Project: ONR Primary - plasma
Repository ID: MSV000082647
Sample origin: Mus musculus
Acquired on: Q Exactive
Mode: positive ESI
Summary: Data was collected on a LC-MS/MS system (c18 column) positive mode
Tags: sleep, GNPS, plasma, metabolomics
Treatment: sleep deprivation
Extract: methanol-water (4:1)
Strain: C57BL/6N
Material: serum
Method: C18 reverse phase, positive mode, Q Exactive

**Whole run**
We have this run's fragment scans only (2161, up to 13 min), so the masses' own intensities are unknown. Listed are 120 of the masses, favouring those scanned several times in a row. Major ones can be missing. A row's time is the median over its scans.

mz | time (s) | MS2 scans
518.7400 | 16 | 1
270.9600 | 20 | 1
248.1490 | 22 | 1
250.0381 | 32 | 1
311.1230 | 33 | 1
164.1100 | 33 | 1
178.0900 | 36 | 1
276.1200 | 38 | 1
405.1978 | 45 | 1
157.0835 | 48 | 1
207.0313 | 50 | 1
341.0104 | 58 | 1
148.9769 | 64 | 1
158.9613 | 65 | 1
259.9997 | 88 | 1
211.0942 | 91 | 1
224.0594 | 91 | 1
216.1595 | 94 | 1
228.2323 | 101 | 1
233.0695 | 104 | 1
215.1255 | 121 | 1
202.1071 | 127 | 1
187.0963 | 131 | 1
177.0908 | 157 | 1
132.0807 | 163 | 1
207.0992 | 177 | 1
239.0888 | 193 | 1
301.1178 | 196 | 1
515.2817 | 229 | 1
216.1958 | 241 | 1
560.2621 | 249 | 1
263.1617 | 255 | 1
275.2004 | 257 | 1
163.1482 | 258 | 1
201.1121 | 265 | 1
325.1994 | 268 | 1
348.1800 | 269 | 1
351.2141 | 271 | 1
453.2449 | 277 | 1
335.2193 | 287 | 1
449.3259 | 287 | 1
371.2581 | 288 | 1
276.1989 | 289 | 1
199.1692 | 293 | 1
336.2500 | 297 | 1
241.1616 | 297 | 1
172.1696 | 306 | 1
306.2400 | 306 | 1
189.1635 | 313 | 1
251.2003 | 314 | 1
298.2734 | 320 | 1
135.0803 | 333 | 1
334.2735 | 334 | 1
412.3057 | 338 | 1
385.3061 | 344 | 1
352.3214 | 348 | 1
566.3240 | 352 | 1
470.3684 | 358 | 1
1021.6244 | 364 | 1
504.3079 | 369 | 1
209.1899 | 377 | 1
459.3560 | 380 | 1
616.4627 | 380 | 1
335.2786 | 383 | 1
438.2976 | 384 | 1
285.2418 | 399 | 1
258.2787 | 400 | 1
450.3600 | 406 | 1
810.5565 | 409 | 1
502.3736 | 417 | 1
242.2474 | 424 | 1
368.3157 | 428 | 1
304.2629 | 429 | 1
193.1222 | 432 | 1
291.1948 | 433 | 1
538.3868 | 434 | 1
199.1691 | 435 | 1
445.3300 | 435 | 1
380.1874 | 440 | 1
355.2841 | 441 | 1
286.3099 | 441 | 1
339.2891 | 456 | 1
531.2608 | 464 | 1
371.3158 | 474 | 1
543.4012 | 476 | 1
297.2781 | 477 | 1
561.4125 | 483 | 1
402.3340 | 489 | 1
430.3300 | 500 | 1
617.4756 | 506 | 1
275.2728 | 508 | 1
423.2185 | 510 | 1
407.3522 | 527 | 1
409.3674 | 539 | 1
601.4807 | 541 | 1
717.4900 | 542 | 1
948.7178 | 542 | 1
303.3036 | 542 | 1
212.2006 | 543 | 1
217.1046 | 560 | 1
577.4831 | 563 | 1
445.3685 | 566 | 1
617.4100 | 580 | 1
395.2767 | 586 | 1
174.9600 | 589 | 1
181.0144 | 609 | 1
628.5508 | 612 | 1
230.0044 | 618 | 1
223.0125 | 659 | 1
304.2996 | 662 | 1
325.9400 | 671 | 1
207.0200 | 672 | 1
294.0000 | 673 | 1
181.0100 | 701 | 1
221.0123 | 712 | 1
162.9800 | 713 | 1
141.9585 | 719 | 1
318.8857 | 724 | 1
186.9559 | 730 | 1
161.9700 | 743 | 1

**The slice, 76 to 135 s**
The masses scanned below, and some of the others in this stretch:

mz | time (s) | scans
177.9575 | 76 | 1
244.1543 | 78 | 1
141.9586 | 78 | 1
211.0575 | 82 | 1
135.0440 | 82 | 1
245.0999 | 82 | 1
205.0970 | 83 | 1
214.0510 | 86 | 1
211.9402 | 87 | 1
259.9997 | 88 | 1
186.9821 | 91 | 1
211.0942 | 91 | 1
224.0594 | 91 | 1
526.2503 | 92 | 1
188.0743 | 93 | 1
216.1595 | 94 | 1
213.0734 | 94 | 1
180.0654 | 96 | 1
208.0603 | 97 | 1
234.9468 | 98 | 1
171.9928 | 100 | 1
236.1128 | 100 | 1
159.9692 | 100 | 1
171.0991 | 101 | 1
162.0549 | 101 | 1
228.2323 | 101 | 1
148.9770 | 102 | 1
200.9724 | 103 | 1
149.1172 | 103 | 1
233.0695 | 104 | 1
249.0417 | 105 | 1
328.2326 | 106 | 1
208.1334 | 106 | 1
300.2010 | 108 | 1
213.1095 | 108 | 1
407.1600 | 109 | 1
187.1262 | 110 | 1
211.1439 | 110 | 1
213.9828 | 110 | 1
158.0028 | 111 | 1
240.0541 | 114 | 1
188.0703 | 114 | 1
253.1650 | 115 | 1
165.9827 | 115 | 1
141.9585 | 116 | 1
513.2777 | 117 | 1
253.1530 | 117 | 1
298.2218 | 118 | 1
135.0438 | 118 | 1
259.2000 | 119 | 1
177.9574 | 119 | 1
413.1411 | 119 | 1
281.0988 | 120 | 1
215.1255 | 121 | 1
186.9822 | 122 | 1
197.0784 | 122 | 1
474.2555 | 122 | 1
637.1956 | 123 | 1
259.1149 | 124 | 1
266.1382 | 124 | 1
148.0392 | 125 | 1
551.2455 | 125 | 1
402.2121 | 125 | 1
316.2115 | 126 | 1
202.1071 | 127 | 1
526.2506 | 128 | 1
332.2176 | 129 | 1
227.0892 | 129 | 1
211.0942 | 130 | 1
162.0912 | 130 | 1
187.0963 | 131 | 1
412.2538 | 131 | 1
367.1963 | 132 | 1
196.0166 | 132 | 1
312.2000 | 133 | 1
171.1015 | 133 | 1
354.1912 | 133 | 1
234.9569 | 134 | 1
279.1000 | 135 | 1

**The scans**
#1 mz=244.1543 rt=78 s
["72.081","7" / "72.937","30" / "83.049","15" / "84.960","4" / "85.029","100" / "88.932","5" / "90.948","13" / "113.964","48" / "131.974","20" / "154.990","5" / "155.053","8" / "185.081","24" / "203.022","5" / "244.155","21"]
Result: Composition C12H22NO4+; not identified further. Class: Fatty Acyls.
Peak assignments:
- 72.081 C4H10N+
- 83.049 C5H7O+
- 85.029 C4H5O2+
- 185.081 C9H13O4+ (C3H9N lost)
- 244.155 C12H22NO4+ (precursor)

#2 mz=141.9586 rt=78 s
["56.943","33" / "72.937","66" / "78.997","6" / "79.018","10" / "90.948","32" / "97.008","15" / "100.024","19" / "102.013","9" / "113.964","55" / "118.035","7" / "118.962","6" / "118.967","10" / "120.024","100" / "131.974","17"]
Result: Reads as inorganic or metal-containing ion.

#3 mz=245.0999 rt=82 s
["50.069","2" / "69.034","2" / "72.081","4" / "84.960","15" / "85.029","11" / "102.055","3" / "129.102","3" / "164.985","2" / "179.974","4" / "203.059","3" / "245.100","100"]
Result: Small ions: 129.102 C6H13N2O+, 102.055 C4H8NO2+, 72.081 C4H10N+.

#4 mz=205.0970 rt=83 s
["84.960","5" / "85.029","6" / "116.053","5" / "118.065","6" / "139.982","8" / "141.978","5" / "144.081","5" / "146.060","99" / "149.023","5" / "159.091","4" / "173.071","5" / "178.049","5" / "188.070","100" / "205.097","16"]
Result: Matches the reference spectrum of Tryptophan. Formula C11H12N2O2, ion [M+H]+, structure NC(Cc1c[nH]c2ccccc12)C(=O)O. Ambiguous: O=C(O)CNCc1c[nH]c2ccccc12 fits too.
Peak assignments:
- 118.065 C8H8N+ (C3H5NO2 lost)
- 144.081 C10H10N+ (CH3NO2 lost)
- 146.060 C9H8NO+ (C2H5NO lost)
- 159.091 C10H11N2+ (CH2O2 lost)
- 188.070 C11H10NO2+ (NH3 lost)
- 205.097 C11H13N2O2+ (precursor)

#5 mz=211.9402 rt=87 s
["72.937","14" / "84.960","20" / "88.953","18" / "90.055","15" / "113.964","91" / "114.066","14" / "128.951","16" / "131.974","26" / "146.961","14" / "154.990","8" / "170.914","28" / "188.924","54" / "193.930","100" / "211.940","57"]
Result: Reads as inorganic or metal-containing ion.

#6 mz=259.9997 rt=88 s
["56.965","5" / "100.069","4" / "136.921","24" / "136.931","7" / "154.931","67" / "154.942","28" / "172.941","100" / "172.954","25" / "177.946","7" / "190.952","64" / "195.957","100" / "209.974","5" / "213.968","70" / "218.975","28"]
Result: Reads as inorganic or metal-containing ion.

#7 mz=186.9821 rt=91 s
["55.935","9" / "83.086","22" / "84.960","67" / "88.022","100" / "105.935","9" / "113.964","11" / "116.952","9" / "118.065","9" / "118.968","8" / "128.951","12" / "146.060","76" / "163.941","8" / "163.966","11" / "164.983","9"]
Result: Reads as inorganic or metal-containing ion.

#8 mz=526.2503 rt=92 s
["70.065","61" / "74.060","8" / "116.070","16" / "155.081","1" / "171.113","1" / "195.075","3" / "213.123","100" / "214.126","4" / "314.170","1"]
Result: Composition C23H36N5O9+; not identified further.
Peak assignments:
- 70.065 C4H8N+
- 74.060 C3H8NO+
- 116.070 C5H10NO2+
- 213.123 C10H17N2O3+

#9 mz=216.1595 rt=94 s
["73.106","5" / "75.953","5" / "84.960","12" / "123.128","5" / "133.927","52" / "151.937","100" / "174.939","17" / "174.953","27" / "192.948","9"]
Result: Reads as inorganic or metal-containing ion.

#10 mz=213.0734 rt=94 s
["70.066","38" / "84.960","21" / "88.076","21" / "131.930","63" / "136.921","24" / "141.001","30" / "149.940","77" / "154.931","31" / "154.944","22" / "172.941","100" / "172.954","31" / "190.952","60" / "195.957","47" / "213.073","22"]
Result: Small ions: 70.066 C4H8N+.

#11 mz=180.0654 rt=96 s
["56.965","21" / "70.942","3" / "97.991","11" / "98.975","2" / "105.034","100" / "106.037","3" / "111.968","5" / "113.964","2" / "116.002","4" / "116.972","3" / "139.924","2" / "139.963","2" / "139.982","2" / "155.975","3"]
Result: Composition C9H10NO3+; not identified further.
Peak assignments:
- 105.034 C7H5O+ (C2H5NO2 lost)

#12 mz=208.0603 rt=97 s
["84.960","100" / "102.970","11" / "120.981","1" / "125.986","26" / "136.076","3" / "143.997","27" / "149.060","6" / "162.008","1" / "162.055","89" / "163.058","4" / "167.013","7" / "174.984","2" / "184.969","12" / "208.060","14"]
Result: Probably not a sample metabolite as such: calcium adduct ion, CaC4H14N3O4+.

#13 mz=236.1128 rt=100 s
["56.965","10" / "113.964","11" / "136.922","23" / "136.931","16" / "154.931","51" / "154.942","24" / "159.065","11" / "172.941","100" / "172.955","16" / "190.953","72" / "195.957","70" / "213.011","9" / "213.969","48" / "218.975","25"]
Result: Reads as inorganic or metal-containing ion.

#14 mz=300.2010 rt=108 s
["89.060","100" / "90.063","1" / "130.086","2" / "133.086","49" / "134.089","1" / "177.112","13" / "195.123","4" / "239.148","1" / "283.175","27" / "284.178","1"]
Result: C12H26O7, seen as [M+NH4]+; assigned to Hexaethylene glycol, OCCOCCOCCOCCOCCOCCO.
Peak assignments:
- 89.060 C4H9O2+ (piece *CCOCCO)
- 133.086 C6H13O3+ (piece *CCOCCOCCO)
- 283.175 C12H27O7+ (NH3 lost)
Ranked candidates for C12H26O7 [M+NH4]+:
- Hexaethylene glycol, OCCOCCOCCOCCOCCOCCO (0.94)
- something else (0.06)

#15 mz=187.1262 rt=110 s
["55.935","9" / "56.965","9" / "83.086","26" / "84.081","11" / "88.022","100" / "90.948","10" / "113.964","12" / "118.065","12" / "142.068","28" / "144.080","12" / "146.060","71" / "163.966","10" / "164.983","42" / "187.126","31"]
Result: Tentative composition C9H19N2S+. The call may need more than this one scan.
Peak assignments:
- 83.086 C6H11+
- 84.081 C5H10N+
- 88.022 C3H6NS+ (C6H13N lost)
- 142.068 C7H12NS+ (C2H7N lost)
- 187.126 C9H19N2S+ (precursor)
Ranked candidates for C9H18N2S [M+H]+:
- 3-cyclohexyl-1,1-dimethylthiourea, CN(C)C(=S)NC1CCCCC1 (0.41)
- something else (0.59)

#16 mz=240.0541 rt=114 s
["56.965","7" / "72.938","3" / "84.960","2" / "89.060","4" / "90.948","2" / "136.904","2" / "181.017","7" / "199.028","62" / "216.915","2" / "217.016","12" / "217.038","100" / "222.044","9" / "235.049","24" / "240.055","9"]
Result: Reads as metal adduct ion.

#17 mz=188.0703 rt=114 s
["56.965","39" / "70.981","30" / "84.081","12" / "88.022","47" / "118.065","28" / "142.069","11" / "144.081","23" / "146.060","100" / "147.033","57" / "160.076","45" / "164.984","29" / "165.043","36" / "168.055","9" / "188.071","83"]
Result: Composition C11H10NO2+; not identified further.

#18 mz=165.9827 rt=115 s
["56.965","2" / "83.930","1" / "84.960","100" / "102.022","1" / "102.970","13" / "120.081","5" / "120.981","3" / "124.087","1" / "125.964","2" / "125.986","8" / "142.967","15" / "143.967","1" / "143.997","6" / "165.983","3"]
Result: Reads as inorganic or metal-containing ion.

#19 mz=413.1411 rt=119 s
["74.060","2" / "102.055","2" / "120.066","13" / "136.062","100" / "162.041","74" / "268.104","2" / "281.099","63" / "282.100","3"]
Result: C15H20N6O8, seen as [M+H]+. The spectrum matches N6-Threonylcarbamoyladenosine, CC(O)C(NC(=O)Nc1ncnc2c1ncn2C1OC(CO)C(O)C1O)C(=O)O (MSI level 2).
Peak assignments:
- 74.060 C3H8NO+
- 102.055 C4H8NO2+
- 120.066 C4H10NO3+ (piece *NC(C(=O)O)C(C)O)
- 136.062 C5H6N5+ protonated adenine
- 162.041 C6H4N5O+
- 281.099 C10H13N6O4+ (piece *n1cnc2c(NC(=O)NC(C(=O)O)C(C)O)ncnc21)

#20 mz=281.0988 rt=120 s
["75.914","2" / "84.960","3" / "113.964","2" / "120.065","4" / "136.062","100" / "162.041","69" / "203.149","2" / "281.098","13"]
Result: [M+H]+ of C10H12N6O4; best candidate, uncertain: 3-hydroxy-2-(7H-purin-6-ylcarbamoylamino)butanoic acid, CC(O)C(NC(=O)Nc1ncnc2nc[nH]c12)C(=O)O.
Peak assignments:
- 120.065 C4H10NO3+
- 136.062 C5H6N5+
- 162.041 C6H4N5O+
- 281.098 C10H13N6O4+ (precursor)
Ranked candidates for C10H12N6O4 [M+H]+:
- 3-hydroxy-2-(7H-purin-6-ylcarbamoylamino)butanoic acid, CC(O)C(NC(=O)Nc1ncnc2nc[nH]c12)C(=O)O (0.66)
- something else (0.34)

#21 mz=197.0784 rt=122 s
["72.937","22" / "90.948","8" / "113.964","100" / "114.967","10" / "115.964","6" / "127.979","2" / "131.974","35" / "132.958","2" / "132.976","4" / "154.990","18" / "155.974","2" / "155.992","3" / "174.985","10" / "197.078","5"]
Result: Reads as inorganic or metal-containing ion.

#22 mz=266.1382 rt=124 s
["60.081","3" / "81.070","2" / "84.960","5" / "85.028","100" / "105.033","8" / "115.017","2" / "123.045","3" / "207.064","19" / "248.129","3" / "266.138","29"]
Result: [M]+, C14H20NO4, C[N+](C)(C)CC(CC(=O)O)OC(=O)c1ccccc1, Benzoyl-carnitine [level 2].
Peak assignments:
- 60.081 C3H10N+ protonated trimethylamine
- 85.028 C4H5O2+ acylcarnitine marker
- 105.033 C7H5O+ benzoyl
- 123.045 C7H7O2+ (piece *OC(=O)c1ccccc1)
- 207.064 C11H11O4+ (piece *CC(CC(=O)O)OC(=O)c1ccccc1)
- 266.138 C14H20NO4+ (precursor)

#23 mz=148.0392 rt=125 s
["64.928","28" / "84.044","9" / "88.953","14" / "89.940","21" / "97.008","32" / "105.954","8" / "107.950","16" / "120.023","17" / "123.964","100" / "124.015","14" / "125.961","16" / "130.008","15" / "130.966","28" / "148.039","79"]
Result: Tentative composition C8H6NO2+. Some main peaks are unassigned, so the spectrum may be mixed.

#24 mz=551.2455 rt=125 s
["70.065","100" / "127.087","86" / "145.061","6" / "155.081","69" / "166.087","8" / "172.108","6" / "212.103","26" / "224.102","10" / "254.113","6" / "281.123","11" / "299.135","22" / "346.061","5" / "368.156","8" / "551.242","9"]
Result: Small ions: 166.087 C9H12NO2+, 155.081 C7H11N2O2+, 145.061 C5H9N2O3+, 127.087 C6H11N2O+, 70.065 C4H8N+. Ranked ion formulas (unconfirmed): C24H35N6O9+, score 0.11.

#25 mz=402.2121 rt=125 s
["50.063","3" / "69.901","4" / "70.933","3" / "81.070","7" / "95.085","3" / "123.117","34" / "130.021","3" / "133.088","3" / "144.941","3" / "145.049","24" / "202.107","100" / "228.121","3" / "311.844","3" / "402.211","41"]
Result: Likely formula C19H31NO8 ([M+H]+, ion C19H32NO8+).
Peak assignments:
- 81.070 C6H9+
- 123.117 C9H15+
- 145.049 C6H9O4+
- 202.107 C9H16NO4+
- 402.211 C19H32NO8+ (precursor)
Ranked candidates for C19H31NO8 [M+H]+:
- CC1(C)CC(OC(=O)CCC(=O)O)CC(C)(C)N1CCOC(=O)CCC(=O)O (in silico) (0.22)
- something else (0.78)

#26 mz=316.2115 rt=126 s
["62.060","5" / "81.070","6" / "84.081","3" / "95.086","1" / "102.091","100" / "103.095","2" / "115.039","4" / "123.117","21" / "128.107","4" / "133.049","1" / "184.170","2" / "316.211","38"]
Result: Likely formula C16H29NO5 ([M+H]+, ion C16H30NO5+). Class: Fatty Acyls.
Peak assignments:
- 62.060 C2H8NO+
- 81.070 C6H9+
- 102.091 C5H12NO+
- 115.039 C5H7O3+
- 123.117 C9H15+
- 316.211 C16H30NO5+ (precursor)
Ranked candidates for C16H29NO5 [M+H]+:
- COC(=O)CCC(=O)OCCN1C(C)(C)CC(O)CC1(C)C (0.11)
- CC1(C)CC(OC(=O)CCCC(=O)O)CC(C)(C)N1CCO (in silico) (0.03)
- COC(=O)CCC(=O)OC1CC(C)(C)N(CCO)C(C)(C)C1 (in silico) (0.03)
- something else (0.83)

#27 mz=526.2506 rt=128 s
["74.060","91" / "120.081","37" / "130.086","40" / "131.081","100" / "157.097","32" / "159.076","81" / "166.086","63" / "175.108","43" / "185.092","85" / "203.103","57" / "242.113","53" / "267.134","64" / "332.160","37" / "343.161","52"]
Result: Small ions: 166.086 C9H12NO2+, 159.076 C6H11N2O3+, 157.097 C7H13N2O2+, 131.081 C5H11N2O2+, 130.086 C6H12NO2+, 120.081 C8H10N+, 74.060 C3H8NO+. Ranked ion formulas (unconfirmed): C23H36N5O9+, score 0.42.

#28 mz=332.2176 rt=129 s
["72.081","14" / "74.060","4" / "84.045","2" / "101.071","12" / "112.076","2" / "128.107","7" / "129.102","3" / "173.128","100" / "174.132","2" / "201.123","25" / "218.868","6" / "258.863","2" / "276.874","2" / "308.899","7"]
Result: Likely formula C15H29N3O5 ([M+H]+, ion C15H30N3O5+). Class: Carboxylic acids and derivatives.
Peak assignments:
- 72.081 C4H10N+
- 101.071 C4H9N2O+
- 128.107 C7H14NO+
- 173.128 C8H17N2O2+
- 201.123 C9H17N2O3+
Ranked candidates for C15H29N3O5 [M+H]+:
- Thr-Val-Leu, CC(C)CC(NC(=O)C(NC(=O)C(N)C(C)O)C(C)C)C(=O)O (0.21)
- Thr-Val-Ile, CCC(C)C(NC(=O)C(NC(=O)C(N)C(C)O)C(C)C)C(=O)O (0.09)
- something else (0.70)

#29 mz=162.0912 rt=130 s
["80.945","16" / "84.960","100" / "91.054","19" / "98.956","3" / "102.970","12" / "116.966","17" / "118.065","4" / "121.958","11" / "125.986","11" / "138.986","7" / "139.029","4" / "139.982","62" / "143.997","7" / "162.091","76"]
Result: Composition C10H12NO+; not identified further. May be an in-source fragment. Some main peaks are unassigned, so the spectrum may be mixed.

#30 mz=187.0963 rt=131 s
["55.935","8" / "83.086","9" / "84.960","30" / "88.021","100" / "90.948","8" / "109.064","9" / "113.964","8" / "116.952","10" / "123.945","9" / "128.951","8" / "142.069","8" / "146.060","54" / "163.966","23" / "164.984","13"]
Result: Tentative composition C9H15O4+. The call may need more than this one scan. Some main peaks are unassigned, so the spectrum may be mixed.

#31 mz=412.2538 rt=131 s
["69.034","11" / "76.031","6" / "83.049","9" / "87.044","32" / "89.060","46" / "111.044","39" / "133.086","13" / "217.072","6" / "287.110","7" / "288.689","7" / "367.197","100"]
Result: Mass differences fit C2H7N to 367.197. Ranked ion formulas (unconfirmed): C18H38NO9+, score 0.84. Under C18H38NO9+: assigned ions: 367.197 C16H31O9+, 133.086 C6H13O3+, 111.044 C6H7O2+, 89.060 C4H9O2+, 87.044 C4H7O2+, 83.049 C5H7O+, 69.034 C4H5O+.

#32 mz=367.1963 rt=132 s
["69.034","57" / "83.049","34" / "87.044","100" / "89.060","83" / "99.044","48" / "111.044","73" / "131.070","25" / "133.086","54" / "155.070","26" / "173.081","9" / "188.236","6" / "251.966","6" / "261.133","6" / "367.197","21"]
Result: Likely formula C16H30O9 ([M+H]+, ion C16H31O9+).
Peak assignments:
- 69.034 C4H5O+
- 83.049 C5H7O+
- 87.044 C4H7O2+
- 89.060 C4H9O2+
- 99.044 C5H7O2+
- 111.044 C6H7O2+
- 131.070 C6H11O3+
- 133.086 C6H13O3+
- 155.070 C8H11O3+
- 173.081 C8H13O4+
- 261.133 C12H21O6+
- 367.197 C16H31O9+ (precursor)
Ranked candidates for C16H30O9 [M+H]+:
- OCCOCCOCCOC=COC=COCCOCCOCCO (0.40)
- OCCOCCOCCOC1COC2C(OCCOCCO)COC12 (in silico) (0.06)
- something else (0.54)

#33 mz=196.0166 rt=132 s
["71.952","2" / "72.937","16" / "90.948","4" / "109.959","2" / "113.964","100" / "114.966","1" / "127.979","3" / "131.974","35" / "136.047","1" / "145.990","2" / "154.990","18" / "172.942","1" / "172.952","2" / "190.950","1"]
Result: Reads as inorganic or metal-containing ion.

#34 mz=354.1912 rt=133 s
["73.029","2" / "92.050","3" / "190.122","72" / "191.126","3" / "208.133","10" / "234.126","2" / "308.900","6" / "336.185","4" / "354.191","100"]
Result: Mass differences fit C6H10O4 to 208.133. Ranked ion formulas (unconfirmed): C18H28NO6+, score 0.64. Under C18H28NO6+: fragment formulas: 208.133 C12H18NO2+, 190.122 C12H16NO+.

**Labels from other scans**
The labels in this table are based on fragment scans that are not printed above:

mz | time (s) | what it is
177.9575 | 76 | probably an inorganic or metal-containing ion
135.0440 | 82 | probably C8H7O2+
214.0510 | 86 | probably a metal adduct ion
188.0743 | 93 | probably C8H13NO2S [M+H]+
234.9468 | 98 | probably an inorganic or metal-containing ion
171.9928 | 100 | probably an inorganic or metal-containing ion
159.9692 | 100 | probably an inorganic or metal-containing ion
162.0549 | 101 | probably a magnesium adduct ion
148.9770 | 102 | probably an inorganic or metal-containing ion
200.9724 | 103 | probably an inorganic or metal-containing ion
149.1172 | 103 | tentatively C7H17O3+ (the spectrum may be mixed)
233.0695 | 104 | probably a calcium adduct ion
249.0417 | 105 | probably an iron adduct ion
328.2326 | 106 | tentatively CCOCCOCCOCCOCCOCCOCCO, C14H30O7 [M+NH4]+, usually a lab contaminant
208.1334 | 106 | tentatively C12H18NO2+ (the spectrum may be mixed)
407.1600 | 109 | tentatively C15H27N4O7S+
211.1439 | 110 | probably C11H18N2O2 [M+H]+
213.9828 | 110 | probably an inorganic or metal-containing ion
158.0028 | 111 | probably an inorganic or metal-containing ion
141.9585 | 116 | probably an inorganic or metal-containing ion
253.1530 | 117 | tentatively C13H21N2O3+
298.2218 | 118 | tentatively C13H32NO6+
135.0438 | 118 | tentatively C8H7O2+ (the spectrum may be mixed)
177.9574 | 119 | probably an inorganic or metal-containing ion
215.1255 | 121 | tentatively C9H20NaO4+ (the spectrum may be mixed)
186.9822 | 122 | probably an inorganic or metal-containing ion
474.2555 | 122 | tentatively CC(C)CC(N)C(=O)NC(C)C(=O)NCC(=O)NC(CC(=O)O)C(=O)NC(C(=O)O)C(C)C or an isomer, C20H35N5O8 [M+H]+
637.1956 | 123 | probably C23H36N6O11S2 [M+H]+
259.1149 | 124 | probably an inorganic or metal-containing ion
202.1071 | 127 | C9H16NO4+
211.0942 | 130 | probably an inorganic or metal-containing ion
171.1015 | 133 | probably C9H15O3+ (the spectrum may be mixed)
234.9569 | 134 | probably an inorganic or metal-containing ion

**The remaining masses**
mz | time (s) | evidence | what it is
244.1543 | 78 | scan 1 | C12H22NO4+
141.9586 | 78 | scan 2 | probably an inorganic or metal-containing ion
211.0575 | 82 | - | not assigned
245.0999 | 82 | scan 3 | not assigned
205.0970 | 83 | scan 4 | putatively Tryptophan or an isomer, C11H12N2O2 [M+H]+
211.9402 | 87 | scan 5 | probably an inorganic or metal-containing ion
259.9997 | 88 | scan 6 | probably an inorganic or metal-containing ion
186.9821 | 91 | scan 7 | probably an inorganic or metal-containing ion
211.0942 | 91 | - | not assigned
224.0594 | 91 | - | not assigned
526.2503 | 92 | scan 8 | C23H36N5O9+
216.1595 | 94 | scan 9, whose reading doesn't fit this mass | not assigned
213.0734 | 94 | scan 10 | not assigned
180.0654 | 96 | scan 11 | C9H10NO3+
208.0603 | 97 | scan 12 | probably a calcium adduct ion
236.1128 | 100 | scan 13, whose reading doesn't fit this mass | not assigned
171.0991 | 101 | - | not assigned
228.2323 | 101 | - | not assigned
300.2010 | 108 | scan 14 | Hexaethylene glycol, C12H26O7 [M+NH4]+, usually a lab contaminant
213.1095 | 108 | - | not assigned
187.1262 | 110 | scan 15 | tentatively C9H19N2S+
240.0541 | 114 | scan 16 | probably a metal adduct ion
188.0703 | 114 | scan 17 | probably C11H10NO2+
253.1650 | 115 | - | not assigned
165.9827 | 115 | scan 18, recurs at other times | probably an inorganic or metal-containing ion (perhaps background, or a peak's tail)
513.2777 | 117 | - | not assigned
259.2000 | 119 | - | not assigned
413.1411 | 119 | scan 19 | putatively N6-Threonylcarbamoyladenosine, C15H20N6O8 [M+H]+
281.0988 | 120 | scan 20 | tentatively 3-hydroxy-2-(7H-purin-6-ylcarbamoylamino)butanoic acid, C10H12N6O4 [M+H]+
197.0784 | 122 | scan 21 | probably an inorganic or metal-containing ion
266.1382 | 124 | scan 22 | putatively Benzoyl-carnitine, C14H20NO4 [M]+
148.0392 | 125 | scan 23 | tentatively C8H6NO2+ (the spectrum may be mixed)
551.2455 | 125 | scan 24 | not assigned
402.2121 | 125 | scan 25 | probably C19H31NO8 [M+H]+
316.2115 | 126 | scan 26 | probably C16H29NO5 [M+H]+
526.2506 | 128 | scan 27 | not assigned
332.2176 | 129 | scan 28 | probably C15H29N3O5 [M+H]+
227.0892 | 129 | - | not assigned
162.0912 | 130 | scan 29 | probably C10H12NO+ (the spectrum may be mixed)
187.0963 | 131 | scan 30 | tentatively C9H15O4+ (the spectrum may be mixed)
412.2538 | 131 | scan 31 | not assigned
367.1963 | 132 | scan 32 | probably C16H30O9 [M+H]+
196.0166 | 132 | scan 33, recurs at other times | probably an inorganic or metal-containing ion (perhaps background, or a peak's tail)
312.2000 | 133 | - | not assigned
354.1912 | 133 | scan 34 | not assigned
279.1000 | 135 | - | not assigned